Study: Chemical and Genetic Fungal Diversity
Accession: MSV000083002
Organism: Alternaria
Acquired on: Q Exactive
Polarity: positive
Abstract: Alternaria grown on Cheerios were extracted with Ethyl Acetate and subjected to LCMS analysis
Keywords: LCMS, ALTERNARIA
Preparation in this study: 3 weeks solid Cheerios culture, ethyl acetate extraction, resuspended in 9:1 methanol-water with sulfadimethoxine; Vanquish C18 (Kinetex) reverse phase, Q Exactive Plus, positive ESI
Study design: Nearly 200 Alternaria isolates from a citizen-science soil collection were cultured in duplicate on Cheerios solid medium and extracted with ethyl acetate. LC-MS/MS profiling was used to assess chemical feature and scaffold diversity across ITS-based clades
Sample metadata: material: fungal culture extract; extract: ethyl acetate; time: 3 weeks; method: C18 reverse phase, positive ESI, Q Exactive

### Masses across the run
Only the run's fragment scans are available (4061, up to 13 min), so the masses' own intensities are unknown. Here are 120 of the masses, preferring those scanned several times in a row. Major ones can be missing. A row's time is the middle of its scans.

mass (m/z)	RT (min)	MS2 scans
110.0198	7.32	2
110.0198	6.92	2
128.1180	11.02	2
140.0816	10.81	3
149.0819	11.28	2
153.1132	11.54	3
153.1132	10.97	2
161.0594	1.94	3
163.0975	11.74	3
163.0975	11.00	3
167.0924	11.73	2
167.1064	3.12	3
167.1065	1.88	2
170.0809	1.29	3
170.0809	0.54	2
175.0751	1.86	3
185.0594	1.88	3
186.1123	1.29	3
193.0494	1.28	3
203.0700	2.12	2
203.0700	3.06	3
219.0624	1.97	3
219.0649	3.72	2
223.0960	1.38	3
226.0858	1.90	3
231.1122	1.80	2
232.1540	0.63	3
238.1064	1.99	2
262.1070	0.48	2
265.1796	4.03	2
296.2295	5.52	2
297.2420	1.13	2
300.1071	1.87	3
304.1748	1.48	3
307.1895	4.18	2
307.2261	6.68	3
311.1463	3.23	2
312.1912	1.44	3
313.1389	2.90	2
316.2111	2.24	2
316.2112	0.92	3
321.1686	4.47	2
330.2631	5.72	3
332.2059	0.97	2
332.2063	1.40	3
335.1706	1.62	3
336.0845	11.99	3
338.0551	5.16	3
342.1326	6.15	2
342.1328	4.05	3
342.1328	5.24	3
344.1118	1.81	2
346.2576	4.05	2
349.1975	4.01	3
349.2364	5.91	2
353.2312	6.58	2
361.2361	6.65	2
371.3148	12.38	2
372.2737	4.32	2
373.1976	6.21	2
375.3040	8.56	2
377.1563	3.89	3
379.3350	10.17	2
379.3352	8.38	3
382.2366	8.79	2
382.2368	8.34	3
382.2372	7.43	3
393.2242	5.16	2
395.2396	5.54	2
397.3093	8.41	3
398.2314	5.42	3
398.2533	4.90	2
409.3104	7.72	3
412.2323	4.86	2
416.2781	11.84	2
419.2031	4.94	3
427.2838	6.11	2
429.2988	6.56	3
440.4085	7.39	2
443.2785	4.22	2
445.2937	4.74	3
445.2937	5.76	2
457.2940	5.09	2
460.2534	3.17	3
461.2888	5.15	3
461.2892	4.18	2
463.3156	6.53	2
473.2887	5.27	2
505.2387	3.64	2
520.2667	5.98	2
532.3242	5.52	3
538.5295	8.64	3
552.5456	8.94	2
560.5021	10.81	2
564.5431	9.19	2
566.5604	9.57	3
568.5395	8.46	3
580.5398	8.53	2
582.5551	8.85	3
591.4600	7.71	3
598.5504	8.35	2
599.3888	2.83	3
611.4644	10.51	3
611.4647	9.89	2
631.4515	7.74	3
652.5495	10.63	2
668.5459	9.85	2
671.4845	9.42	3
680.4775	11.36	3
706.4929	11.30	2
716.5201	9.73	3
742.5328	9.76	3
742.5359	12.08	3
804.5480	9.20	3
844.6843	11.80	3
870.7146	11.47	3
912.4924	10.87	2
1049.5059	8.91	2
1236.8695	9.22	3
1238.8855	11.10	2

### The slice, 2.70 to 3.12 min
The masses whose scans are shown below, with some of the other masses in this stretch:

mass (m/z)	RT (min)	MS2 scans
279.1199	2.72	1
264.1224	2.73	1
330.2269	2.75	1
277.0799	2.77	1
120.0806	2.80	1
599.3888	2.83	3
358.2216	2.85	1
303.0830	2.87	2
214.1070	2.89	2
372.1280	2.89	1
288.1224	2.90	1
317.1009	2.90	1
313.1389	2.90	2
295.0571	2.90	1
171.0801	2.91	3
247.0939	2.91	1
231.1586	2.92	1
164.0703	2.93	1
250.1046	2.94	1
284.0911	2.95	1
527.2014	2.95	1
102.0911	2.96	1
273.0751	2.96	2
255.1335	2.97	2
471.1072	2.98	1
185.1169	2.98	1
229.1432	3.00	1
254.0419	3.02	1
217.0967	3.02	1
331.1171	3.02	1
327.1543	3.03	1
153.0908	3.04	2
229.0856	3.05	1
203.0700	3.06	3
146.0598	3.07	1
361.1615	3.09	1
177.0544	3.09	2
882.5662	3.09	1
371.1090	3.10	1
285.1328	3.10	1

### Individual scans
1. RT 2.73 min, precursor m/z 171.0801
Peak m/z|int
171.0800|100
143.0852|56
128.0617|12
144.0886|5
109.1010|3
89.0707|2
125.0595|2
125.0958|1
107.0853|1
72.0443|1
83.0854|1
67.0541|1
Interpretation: The ion is C12H11O+.

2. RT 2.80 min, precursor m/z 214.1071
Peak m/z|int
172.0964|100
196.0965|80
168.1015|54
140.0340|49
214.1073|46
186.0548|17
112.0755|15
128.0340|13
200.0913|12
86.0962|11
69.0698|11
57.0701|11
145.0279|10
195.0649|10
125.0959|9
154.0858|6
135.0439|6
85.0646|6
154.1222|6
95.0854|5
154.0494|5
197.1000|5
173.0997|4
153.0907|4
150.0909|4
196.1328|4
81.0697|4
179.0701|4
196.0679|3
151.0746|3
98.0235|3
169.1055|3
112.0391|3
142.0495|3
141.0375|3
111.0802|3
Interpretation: Ion C10H16NO4+, likely [M+H]+ of C10H15NO4; structure open.

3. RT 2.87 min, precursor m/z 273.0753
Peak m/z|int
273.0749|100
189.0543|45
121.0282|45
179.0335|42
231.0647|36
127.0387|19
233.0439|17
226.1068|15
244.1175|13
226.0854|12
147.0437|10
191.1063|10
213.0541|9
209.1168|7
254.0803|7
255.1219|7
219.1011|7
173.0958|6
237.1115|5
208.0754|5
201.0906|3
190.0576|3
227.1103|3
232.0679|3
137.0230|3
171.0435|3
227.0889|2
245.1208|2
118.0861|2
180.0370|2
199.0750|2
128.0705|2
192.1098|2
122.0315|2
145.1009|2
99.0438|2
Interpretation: Ion C15H13O5+, likely [M+H]+ of C15H12O5; structure open.

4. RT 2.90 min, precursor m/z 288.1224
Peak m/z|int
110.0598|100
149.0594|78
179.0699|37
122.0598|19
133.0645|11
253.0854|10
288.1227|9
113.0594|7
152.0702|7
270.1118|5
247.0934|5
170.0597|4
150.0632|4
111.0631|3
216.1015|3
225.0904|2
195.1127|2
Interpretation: The ion is C16H18NO4+.

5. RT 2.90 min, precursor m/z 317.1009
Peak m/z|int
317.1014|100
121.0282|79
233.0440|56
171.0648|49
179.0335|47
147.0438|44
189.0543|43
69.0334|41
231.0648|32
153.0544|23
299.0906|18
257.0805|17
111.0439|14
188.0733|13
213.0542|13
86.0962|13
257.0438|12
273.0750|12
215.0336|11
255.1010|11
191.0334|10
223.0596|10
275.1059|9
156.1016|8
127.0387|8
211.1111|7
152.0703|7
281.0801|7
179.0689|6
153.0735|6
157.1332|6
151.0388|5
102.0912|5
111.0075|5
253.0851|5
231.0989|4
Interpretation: Ion C17H17O6+; neutral C17H16O6, RDBE 10; structure open.

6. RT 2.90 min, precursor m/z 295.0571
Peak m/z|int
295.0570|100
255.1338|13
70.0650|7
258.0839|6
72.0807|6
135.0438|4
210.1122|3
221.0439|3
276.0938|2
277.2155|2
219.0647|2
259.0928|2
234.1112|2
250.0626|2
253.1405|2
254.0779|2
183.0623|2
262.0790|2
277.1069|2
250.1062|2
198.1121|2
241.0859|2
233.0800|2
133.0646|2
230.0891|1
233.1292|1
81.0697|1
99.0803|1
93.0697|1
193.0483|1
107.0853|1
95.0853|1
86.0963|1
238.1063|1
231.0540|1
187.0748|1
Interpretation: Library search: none. No formula scored well. Fragments with one fitting formula: 99.0803 C6H11O+, 93.0697 C7H9+, 81.0697 C6H9+, 72.0807 C4H10N+, 70.0650 C4H8N+. Commonly read as 70.0650 (proline immonium), though other structures fit.

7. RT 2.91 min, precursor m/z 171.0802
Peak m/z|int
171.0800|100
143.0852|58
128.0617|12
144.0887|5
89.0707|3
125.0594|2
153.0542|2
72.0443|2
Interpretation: Ion C12H11O+, likely [M+H]+ of C12H10O; structure open.

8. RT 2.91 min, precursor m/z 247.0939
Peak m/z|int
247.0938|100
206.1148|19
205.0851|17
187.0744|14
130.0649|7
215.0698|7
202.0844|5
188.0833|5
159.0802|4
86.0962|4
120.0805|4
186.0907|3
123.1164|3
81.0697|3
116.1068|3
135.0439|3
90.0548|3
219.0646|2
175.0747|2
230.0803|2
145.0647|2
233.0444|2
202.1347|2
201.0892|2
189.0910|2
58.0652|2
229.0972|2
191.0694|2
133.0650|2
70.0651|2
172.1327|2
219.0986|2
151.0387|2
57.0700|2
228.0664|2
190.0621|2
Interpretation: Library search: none. No formula scored well. Precursor loses CH2O2 to 201.0892. Fragments with one fitting formula: 130.0649 C9H8N+, 123.1164 C9H15+, 116.1068 C6H14NO+, 86.0962 C5H12N+, 81.0697 C6H9+. Commonly read as 130.0649 (indole methylene), 86.0962 (leucine or isoleucine immonium), though other structures fit.

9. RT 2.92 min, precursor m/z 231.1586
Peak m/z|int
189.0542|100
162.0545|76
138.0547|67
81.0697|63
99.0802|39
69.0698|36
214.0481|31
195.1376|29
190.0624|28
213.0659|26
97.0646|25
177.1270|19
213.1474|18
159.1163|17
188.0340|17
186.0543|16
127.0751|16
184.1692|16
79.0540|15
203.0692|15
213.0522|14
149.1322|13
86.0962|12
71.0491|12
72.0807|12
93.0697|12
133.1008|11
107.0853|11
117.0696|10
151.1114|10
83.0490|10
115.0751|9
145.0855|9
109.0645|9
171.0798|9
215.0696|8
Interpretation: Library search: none. No formula scored well. Precursor loses H2O to 213.1474, 2 H2O to 195.1376, 3 H2O to 177.1270. Fragments with one fitting formula: 127.0751 C7H11O2+, 99.0802 C6H11O+, 97.0646 C6H9O+, 81.0697 C6H9+, 69.0698 C5H9+.

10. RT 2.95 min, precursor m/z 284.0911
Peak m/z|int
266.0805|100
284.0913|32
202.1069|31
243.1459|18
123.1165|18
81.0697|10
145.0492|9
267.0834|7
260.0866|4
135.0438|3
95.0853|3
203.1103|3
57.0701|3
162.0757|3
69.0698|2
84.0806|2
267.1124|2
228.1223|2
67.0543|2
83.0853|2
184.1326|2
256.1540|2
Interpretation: Ion C16H14NO4+, likely [M+H]+ of C16H13NO4; structure open.
Possible structures for C16H13NO4 [M+H]+ (probability):
0.22 Virstatin, O=C(O)CCCN1C(=O)c2cccc3cccc(c23)C1=O
0.78 other

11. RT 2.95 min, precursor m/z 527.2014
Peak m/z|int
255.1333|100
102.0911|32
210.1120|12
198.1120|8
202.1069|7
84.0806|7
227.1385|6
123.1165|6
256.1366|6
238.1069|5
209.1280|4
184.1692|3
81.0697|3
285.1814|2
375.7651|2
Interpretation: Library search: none. Candidate ion formulas, none certain: C27H31N2O9+ 0.50. Fragments with one fitting formula: 123.1165 C9H15+, 102.0911 C5H12NO+, 84.0806 C5H10N+.

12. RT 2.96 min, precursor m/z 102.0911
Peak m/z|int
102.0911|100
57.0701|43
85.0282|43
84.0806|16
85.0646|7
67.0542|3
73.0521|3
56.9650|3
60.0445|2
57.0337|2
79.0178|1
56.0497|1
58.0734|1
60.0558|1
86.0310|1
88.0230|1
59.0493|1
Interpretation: The ion is C5H12NO+.

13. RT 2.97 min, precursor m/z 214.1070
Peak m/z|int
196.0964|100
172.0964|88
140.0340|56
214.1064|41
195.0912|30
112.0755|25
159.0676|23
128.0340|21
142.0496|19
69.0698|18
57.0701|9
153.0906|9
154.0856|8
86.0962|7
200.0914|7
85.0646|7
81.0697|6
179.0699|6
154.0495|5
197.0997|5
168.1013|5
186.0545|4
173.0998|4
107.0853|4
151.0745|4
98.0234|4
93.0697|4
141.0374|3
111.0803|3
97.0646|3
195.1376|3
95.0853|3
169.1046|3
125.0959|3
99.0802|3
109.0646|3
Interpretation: Ion C10H16NO4+, likely [M+H]+ of C10H15NO4; structure open.

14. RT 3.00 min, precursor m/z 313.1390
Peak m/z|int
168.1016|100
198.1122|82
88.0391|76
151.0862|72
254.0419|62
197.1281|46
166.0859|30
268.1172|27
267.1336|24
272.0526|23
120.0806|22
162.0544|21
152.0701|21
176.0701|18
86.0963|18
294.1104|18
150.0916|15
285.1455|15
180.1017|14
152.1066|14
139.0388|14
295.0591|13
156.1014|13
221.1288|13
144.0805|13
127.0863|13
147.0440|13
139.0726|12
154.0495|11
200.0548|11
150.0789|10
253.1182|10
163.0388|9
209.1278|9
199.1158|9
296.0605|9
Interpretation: Ion C14H21N2O6+, likely [M+H]+ of C14H20N2O6; structure open.

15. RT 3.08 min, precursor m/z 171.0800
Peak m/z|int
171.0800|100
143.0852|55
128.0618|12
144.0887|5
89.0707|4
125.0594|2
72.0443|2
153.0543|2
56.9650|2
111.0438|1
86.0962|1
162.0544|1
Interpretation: Ion C12H11O+, likely [M+H]+ of C12H10O; structure open.

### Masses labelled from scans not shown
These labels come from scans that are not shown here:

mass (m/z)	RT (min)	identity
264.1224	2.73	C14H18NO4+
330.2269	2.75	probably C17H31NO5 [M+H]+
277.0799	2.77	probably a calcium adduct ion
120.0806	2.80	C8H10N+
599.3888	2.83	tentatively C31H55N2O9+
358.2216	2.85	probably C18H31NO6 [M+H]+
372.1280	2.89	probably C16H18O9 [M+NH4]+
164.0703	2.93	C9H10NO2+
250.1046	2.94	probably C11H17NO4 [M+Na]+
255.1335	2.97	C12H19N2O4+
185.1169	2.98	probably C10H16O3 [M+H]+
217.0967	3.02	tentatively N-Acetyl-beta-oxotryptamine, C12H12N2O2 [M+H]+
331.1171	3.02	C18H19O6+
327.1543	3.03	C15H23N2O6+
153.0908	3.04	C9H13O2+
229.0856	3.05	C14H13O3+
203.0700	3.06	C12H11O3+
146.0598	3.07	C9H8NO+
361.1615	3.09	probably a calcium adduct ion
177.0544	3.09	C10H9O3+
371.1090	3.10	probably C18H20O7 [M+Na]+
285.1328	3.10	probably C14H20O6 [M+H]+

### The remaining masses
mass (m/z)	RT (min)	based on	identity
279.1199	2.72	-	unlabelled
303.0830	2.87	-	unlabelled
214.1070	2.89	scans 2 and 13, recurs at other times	probably C10H15NO4 [M+H]+ (perhaps background, or a peak's tail)
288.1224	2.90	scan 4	C16H18NO4+
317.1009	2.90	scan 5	C17H17O6+
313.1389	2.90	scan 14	probably C14H20N2O6 [M+H]+
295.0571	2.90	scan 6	unlabelled
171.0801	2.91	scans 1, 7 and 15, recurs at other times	probably C12H10O [M+H]+ (perhaps background, or a peak's tail)
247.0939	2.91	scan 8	unlabelled
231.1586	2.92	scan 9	unlabelled
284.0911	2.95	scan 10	probably C16H13NO4 [M+H]+
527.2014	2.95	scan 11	unlabelled
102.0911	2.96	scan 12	C5H12NO+
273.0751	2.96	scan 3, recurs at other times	probably C15H12O5 [M+H]+ (perhaps background, or a peak's tail)
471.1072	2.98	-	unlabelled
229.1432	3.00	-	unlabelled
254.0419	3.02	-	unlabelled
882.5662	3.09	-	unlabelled